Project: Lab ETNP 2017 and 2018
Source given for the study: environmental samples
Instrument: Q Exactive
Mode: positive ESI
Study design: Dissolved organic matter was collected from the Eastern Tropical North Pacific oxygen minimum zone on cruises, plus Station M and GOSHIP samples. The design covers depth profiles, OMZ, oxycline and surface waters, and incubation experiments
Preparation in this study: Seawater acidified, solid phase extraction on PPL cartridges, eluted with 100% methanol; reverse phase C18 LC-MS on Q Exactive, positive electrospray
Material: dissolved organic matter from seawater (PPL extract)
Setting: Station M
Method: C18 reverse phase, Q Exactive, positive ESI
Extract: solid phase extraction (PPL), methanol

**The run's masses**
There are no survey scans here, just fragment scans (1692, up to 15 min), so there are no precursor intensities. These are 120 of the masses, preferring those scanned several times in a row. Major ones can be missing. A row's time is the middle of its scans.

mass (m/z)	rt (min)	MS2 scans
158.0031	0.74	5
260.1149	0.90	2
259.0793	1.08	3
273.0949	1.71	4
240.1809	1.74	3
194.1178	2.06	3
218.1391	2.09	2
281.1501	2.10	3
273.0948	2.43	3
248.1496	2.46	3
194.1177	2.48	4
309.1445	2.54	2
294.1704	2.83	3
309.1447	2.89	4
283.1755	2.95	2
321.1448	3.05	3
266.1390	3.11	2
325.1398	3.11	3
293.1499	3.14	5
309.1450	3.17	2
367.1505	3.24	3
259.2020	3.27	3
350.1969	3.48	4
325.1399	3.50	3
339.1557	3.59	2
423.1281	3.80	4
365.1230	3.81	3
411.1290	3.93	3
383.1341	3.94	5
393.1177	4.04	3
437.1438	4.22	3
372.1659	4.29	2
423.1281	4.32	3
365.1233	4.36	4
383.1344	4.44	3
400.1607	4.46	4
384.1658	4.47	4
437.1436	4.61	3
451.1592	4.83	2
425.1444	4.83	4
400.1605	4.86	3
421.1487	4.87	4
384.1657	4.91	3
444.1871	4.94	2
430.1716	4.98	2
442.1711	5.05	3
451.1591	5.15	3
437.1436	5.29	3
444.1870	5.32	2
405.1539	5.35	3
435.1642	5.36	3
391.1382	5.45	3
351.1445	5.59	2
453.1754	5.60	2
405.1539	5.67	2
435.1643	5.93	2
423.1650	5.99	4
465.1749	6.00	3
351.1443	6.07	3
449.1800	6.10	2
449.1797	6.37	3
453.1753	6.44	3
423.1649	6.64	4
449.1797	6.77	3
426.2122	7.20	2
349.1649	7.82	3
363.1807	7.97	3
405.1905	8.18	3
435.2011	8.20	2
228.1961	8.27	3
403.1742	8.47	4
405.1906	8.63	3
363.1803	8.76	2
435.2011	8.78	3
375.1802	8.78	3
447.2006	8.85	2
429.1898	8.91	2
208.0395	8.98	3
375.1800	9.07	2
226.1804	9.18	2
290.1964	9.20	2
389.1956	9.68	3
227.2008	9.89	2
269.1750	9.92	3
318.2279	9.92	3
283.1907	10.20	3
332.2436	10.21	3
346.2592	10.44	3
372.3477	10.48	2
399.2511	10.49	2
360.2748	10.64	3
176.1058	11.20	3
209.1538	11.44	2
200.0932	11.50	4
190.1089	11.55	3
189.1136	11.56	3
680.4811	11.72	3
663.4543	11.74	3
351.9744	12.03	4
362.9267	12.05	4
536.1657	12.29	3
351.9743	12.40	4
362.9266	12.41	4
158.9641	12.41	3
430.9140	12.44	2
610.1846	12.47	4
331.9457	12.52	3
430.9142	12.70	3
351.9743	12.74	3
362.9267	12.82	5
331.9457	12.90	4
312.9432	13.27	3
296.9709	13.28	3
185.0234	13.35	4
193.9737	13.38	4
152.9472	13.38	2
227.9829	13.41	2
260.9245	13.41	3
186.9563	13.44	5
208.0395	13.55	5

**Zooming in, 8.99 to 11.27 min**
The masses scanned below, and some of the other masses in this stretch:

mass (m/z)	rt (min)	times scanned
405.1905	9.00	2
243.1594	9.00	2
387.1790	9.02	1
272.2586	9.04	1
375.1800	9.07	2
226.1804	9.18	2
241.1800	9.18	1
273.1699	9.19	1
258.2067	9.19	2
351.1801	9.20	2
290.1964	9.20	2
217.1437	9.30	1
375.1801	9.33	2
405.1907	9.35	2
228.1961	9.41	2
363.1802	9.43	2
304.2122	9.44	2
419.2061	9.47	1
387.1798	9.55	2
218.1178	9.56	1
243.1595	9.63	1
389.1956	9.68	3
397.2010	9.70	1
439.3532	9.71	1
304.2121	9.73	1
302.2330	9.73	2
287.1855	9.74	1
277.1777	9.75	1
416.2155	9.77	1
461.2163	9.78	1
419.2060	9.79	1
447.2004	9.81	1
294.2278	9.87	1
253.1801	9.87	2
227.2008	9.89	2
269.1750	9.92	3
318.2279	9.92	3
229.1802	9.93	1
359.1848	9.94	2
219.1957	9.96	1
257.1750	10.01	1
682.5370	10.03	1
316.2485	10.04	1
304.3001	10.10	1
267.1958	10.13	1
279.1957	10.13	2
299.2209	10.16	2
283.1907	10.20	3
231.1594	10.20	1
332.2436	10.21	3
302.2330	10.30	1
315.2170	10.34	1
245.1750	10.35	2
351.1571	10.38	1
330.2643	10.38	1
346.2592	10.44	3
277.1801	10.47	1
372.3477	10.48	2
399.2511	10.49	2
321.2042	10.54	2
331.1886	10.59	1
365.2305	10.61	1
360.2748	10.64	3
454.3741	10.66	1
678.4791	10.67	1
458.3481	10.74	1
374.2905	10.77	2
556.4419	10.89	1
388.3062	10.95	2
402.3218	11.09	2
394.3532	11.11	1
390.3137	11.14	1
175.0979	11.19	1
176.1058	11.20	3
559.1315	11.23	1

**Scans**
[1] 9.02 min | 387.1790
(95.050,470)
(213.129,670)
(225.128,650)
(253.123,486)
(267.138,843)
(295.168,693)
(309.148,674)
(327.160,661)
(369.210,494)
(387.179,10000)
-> Ion formula probably C20H28NaO6+. Another ion of the same compound would help confirm this.
Annotated peaks: 95.050 C6H7O+; 225.128 C16H17O+; 253.123 C17H17O2+; 267.138 C18H19O2+; 295.168 C18H24NaO2+ loss of C2H4O4; 309.148 C20H21O3+; 327.160 C20H23O4+; 387.179 C20H28NaO6+ precursor

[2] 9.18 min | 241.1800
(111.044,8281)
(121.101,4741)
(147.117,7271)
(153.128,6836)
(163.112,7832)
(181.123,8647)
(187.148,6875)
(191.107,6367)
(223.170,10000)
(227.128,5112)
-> The ion is C14H25O3+.
Annotated peaks: 111.044 C6H7O2+; 121.101 C9H13+; 147.117 C11H15+; 153.128 C10H17O+ loss of C4H8O2; 163.112 C11H15O+; 181.123 C11H17O2+ loss of C3H8O; 187.148 C14H19+ loss of 3 H2O; 223.170 C14H23O2+ loss of H2O

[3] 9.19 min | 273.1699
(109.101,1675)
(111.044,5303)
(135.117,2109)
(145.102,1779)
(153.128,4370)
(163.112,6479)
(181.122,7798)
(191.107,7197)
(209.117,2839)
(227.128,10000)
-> Likely formula C14H24O5 ([M+H]+, ion C14H25O5+).
Annotated peaks: 109.101 C8H13+; 111.044 C6H7O2+; 135.117 C10H15+; 145.102 C11H13+; 153.128 C10H17O+; 163.112 C11H15O+; 181.122 C11H17O2+ loss of C3H8O3; 191.107 C12H15O2+; 209.117 C12H17O3+; 227.128 C12H19O4+ loss of C2H6O

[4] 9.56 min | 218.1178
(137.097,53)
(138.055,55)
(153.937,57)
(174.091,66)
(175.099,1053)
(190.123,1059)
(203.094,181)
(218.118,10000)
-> The ion is C13H16NO2+.
Annotated peaks: 137.097 C9H13O+ loss of C4H3NO; 138.055 C7H8NO2+ loss of C6H8; 174.091 C11H12NO+ loss of C2H4O; 175.099 C11H13NO+•; 190.123 C12H16NO+ loss of CO; 203.094 C12H13NO2+•; 218.118 C13H16NO2+ precursor

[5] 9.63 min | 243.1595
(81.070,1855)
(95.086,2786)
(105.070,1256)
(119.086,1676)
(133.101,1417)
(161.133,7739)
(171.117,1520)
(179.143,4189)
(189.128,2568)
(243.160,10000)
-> The ion is C13H23O4+. Class: Fatty Acyls.
Annotated peaks: 81.070 C6H9+; 95.086 C7H11+; 105.070 C8H9+; 119.086 C9H11+; 133.101 C10H13+; 161.133 C12H17+; 171.117 C13H15+; 179.143 C12H19O+ loss of CH2O2 + H2O; 189.128 C13H17O+ loss of 3 H2O; 243.160 C13H23O4+ precursor

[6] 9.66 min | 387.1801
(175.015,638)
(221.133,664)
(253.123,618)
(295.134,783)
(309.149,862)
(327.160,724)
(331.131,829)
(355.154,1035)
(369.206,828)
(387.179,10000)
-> The ion is C22H27O6+.
Annotated peaks: 221.133 C17H17+; 253.123 C17H17O2+; 295.134 C19H19O3+ loss of C3H8O3; 309.149 C20H21O3+ loss of C2H6O3; 327.160 C20H23O4+ loss of C2H4O2; 355.154 C21H23O5+ loss of CH4O; 387.179 C22H27O6+ precursor

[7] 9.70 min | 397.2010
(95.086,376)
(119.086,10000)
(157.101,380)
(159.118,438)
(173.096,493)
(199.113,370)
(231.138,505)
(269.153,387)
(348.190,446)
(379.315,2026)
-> Ion formula probably C24H29O5+.
Annotated peaks: 119.086 C9H11+; 159.118 C12H15+; 173.096 C12H13O+; 231.138 C15H19O2+

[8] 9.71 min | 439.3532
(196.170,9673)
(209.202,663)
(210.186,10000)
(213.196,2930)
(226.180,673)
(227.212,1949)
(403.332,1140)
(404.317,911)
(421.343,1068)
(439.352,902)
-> The ion is C25H47N2O4+.
Annotated peaks: 196.170 C12H22NO+; 209.202 C13H25N2+; 210.186 C13H24NO+; 213.196 C12H25N2O+; 226.180 C13H24NO2+; 227.212 C13H27N2O+; 403.332 C25H43N2O2+ loss of 2 H2O; 404.317 C25H42NO3+ loss of H2O + NH3; 421.343 C25H45N2O3+ loss of H2O; 439.352 C25H47N2O4+ precursor

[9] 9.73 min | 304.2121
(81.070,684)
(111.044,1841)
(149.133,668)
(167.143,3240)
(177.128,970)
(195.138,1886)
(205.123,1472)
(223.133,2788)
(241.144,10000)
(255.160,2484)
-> Likely formula C15H26O5 ([M+NH4]+, ion C15H30NO5+).
Annotated peaks: 81.070 C6H9+; 111.044 C6H7O2+; 149.133 C11H17+; 167.143 C11H19O+; 177.128 C12H17O+; 195.138 C12H19O2+; 205.123 C13H17O2+; 223.133 C13H19O3+; 241.144 C13H21O4+; 255.160 C14H23O4+

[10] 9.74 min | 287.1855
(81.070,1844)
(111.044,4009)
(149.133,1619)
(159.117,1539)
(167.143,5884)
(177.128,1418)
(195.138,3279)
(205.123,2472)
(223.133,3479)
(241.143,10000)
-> Appears at about the same time as scan 9, and together they fit one molecule, C15H26O5, as [M+NH4]+ there and [M+H]+ here. The ion is then C15H27O5+.
Annotated peaks: 81.070 C6H9+; 111.044 C6H7O2+; 149.133 C11H17+; 159.117 C12H15+; 167.143 C11H19O+; 177.128 C12H17O+; 195.138 C12H19O2+ loss of C3H8O3; 205.123 C13H17O2+; 223.133 C13H19O3+; 241.143 C13H21O4+ loss of C2H6O

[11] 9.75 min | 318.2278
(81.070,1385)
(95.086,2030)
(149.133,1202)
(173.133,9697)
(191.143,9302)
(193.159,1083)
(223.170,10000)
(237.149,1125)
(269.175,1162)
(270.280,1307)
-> The ion is C16H32NO5+.
Annotated peaks: 81.070 C6H9+; 95.086 C7H11+; 149.133 C11H17+; 173.133 C13H17+; 191.143 C13H19O+; 193.159 C13H21O+; 223.170 C14H23O2+; 237.149 C14H21O3+; 269.175 C15H25O4+

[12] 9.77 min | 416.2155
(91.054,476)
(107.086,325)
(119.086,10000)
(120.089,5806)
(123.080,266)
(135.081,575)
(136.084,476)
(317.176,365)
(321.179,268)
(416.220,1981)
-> [M+H]+ of C24H30O6, probably Eplerenone, COC(=O)C1CC2=CC(=O)CCC2(C)C23OC2CC2(C)C(CCC24CCC(=O)O4)C13. The selected precursor is its M+1 isotope peak.

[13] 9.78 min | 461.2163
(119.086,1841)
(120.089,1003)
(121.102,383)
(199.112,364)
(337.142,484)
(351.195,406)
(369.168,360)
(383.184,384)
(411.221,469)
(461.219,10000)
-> Ion formula probably C25H33O8+. This scan alone may not settle the call.
Annotated peaks: 119.086 C9H11+; 121.102 C9H13+; 199.112 C14H15O+; 351.195 C23H27O3+; 461.219 C25H33O8+ precursor

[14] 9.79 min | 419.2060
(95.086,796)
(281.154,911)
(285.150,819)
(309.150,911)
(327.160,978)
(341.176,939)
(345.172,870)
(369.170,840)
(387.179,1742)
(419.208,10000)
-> Ion formula probably C23H31O7+. This scan alone may not settle the call.
Annotated peaks: 95.086 C7H11+; 281.154 C19H21O2+; 285.150 C18H21O3+; 309.150 C20H21O3+; 327.160 C20H23O4+ loss of C3H8O3; 341.176 C21H25O4+ loss of C2H6O3; 369.170 C22H25O5+; 419.208 C23H31O7+ precursor

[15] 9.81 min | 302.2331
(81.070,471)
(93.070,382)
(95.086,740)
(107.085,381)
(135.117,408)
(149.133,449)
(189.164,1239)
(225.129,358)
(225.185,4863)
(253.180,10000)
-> Likely formula C16H28O4 ([M+NH4]+, ion C16H32NO4+).
Annotated peaks: 81.070 C6H9+; 95.086 C7H11+; 135.117 C10H15+; 149.133 C11H17+; 189.164 C14H21+; 225.185 C14H25O2+ loss of C2H7NO2; 253.180 C15H25O3+

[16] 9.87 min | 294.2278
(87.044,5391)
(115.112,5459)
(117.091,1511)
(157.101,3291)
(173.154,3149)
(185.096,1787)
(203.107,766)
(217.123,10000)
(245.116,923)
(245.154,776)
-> Likely formula C14H28O5 ([M+NH4]+, ion C14H32NO5+). This scan alone may not settle the call.
Annotated peaks: 87.044 C4H7O2+; 115.112 C7H15O+; 117.091 C6H13O2+; 157.101 C12H13+; 173.154 C10H21O2+

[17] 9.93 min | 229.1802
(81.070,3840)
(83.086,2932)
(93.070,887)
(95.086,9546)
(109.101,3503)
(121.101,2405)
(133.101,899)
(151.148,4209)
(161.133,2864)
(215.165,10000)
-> Likely formula C13H24O3 ([M+H]+, ion C13H25O3+). Class: Fatty Acyls.
Annotated peaks: 81.070 C6H9+; 83.086 C6H11+; 93.070 C7H9+; 95.086 C7H11+; 109.101 C8H13+; 121.101 C9H13+; 133.101 C10H13+; 151.148 C11H19+ loss of C2H6O3; 161.133 C12H17+; 215.165 C12H23O3+ loss of CH2

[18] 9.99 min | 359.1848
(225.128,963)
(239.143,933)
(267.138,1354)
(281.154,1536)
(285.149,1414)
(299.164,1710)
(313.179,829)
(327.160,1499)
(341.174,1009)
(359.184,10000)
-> Neutral losses: H2O to 341.174, CH4O to 327.160, CH2O2 to 313.179, C2H4O2 to 299.164. Formula candidates: C21H27O5+, score 0.89. If C21H27O5+: assigned product ions: 341.174 C21H25O4+, 327.160 C20H23O4+, 313.179 C20H25O3+, 299.164 C19H23O3+, 285.149 C18H21O3+, 281.154 C19H21O2+, 267.138 C18H19O2+, 239.143 C17H19O+, 225.128 C16H17O+. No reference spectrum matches.

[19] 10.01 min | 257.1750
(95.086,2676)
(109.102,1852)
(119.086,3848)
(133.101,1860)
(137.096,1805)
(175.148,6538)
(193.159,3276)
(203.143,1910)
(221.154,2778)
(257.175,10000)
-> The ion is C14H25O4+. Class: Fatty Acyls.
Annotated peaks: 95.086 C7H11+; 109.102 C8H13+; 119.086 C9H11+; 133.101 C10H13+; 137.096 C9H13O+; 175.148 C13H19+; 193.159 C13H21O+ loss of CH2O2 + H2O; 203.143 C14H19O+ loss of 3 H2O; 221.154 C14H21O2+ loss of 2 H2O; 257.175 C14H25O4+ precursor

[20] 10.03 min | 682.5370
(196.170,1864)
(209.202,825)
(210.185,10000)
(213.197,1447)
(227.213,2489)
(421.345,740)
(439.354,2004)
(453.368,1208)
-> Formula candidates: C38H72N3O7+, score 0.32. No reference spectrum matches.

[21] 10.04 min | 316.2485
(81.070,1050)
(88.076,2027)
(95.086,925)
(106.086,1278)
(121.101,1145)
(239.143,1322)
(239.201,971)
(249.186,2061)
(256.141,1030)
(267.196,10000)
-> The ion is C17H34NO4+.
Annotated peaks: 81.070 C6H9+; 95.086 C7H11+; 121.101 C9H13+; 239.201 C15H27O2+ loss of C2H7NO2; 249.186 C16H25O2+; 267.196 C16H27O3+

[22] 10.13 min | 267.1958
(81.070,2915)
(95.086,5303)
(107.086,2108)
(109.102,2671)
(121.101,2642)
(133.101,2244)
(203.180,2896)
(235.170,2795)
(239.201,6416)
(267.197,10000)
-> The ion is C16H27O3+.
Annotated peaks: 81.070 C6H9+; 95.086 C7H11+; 107.086 C8H11+; 109.102 C8H13+; 121.101 C9H13+; 133.101 C10H13+; 203.180 C15H23+ loss of CH2O2 + H2O; 235.170 C15H23O2+ loss of CH4O; 239.201 C15H27O2+ loss of CO; 267.197 C16H27O3+ precursor

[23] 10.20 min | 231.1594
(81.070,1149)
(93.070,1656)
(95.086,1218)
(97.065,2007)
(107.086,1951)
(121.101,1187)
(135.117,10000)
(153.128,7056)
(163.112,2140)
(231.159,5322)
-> The ion is C12H23O4+.
Annotated peaks: 81.070 C6H9+; 93.070 C7H9+; 95.086 C7H11+; 97.065 C6H9O+; 107.086 C8H11+; 121.101 C9H13+; 135.117 C10H15+; 153.128 C10H17O+ loss of C2H6O3; 163.112 C11H15O+; 231.159 C12H23O4+ precursor

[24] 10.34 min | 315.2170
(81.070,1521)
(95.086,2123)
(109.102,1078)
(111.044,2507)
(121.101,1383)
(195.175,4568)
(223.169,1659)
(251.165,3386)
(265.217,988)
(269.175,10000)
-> Likely formula C17H30O5 ([M+H]+, ion C17H31O5+).
Annotated peaks: 81.070 C6H9+; 95.086 C7H11+; 109.102 C8H13+; 111.044 C6H7O2+; 121.101 C9H13+; 195.175 C13H23O+; 223.169 C14H23O2+ loss of C3H8O3; 251.165 C15H23O3+; 269.175 C15H25O4+ loss of C2H6O

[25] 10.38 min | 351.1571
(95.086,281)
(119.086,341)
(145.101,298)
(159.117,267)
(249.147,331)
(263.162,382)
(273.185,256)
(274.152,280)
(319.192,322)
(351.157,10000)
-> Ion formula probably C20H24NaO4+.

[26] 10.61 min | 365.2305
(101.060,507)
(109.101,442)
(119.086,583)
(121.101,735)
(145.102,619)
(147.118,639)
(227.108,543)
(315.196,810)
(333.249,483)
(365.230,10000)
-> Likely formula C19H34O5 ([M+Na]+, ion C19H34NaO5+). Another ion of the same compound would help confirm this.
Annotated peaks: 101.060 C5H9O2+; 109.101 C8H13+; 119.086 C9H11+; 121.101 C9H13+; 145.102 C11H13+; 147.118 C11H15+; 365.230 C19H34NaO5+ precursor

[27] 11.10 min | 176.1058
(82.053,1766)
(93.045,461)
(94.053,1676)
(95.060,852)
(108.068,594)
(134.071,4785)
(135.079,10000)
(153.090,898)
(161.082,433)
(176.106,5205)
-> Fragments with one fitting formula: 134.071 C7H8N3+. No formula scored well. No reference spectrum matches.

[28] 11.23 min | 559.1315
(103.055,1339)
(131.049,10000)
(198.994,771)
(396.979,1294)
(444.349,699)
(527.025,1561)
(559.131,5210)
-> Ion formula probably C30H25Cl2N4O3+.
Structure candidates for C30H24Cl2N4O3 [M+H]+, most likely first: CC(c1ccc(C(=O)NCCC(=O)O)cc1)n1nc(-c2cc(Cl)cc(Cl)c2)cc1-c1cnc2ccccc2c1: 0.16; something else: 0.84
Annotated peaks: 103.055 C8H7+; 131.049 C9H7O+; 559.131 C30H25Cl2N4O3+ precursor

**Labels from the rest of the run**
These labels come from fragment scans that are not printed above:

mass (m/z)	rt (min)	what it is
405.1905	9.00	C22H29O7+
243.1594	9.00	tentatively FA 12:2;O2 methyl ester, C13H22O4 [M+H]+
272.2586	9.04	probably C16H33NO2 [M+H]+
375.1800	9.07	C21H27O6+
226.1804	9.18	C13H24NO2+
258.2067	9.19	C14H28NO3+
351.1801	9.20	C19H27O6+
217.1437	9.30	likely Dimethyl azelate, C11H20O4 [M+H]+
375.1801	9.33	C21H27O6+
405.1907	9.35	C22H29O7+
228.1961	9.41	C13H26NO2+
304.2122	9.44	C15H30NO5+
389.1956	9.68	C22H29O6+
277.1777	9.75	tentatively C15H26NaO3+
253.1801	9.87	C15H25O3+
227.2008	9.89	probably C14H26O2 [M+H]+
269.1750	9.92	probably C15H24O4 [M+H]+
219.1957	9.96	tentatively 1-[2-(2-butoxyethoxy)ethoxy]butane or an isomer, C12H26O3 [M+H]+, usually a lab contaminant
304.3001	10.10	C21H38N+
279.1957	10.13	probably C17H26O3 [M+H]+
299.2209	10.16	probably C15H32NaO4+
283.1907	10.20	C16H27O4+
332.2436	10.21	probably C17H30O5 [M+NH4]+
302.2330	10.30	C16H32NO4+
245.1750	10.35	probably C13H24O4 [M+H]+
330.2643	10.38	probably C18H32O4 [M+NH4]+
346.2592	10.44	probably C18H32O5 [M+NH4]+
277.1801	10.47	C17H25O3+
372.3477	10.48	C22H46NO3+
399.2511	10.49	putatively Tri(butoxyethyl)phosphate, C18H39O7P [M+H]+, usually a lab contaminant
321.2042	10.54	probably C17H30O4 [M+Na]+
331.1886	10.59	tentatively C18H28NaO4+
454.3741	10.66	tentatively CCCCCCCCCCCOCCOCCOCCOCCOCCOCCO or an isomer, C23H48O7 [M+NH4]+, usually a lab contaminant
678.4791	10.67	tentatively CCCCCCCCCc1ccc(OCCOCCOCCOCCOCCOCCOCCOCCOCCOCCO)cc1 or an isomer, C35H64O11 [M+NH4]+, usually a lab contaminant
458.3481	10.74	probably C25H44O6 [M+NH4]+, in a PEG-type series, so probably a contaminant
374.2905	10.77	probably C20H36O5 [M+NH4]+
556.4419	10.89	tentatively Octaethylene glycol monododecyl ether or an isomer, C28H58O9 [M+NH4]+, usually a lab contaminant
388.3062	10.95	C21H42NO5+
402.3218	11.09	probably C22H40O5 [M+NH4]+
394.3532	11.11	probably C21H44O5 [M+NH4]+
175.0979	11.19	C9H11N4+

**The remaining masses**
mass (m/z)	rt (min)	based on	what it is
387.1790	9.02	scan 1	tentatively C20H28NaO6+
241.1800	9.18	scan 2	C14H25O3+
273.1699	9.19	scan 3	probably C14H24O5 [M+H]+
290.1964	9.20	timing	probably [M+NH4]+ of the molecule that gives 273.1699 (C14H24O5)
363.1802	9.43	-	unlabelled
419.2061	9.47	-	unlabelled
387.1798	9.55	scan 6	C22H27O6+
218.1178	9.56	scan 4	C13H16NO2+
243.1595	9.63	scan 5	C13H23O4+
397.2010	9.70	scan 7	tentatively C24H29O5+
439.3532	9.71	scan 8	C25H47N2O4+
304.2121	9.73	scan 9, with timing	probably [M+NH4]+ of the molecule that gives 287.1855 (C15H26O5)
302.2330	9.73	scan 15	probably C16H28O4 [M+NH4]+
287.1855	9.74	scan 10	probably C15H26O5 [M+H]+
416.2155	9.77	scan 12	perhaps an isotope peak of C24H31O6+
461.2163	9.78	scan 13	tentatively C25H33O8+
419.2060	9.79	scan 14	tentatively C23H31O7+
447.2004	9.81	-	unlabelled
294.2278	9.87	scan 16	probably C14H28O5 [M+NH4]+
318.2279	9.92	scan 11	C16H32NO5+
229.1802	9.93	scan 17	probably C13H24O3 [M+H]+
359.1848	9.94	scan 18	unlabelled
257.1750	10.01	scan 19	C14H25O4+
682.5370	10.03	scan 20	unlabelled
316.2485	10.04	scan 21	C17H34NO4+
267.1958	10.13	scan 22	C16H27O3+
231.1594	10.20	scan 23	C12H23O4+
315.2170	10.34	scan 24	probably C17H30O5 [M+H]+
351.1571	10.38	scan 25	tentatively C20H24NaO4+
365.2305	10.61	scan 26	probably C19H34O5 [M+Na]+
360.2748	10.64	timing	probably [M+NH4]+ of the molecule that gives 365.2305 (C19H34O5)
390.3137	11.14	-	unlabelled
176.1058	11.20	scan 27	unlabelled
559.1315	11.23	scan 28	tentatively C30H25Cl2N4O3+

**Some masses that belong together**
- At 9.19 min, 2 masses probably come from one molecule, C14H24O5: 273.1699 [M+H]+ and 290.1964 [M+NH4]+.
- At 9.74 min, 2 masses probably come from one molecule, C15H26O5: 287.1855 [M+H]+ and 304.2121 [M+NH4]+.
- At 10.61 min, 2 masses probably come from one molecule, C19H34O5: 365.2305 [M+Na]+ and 360.2748 [M+NH4]+.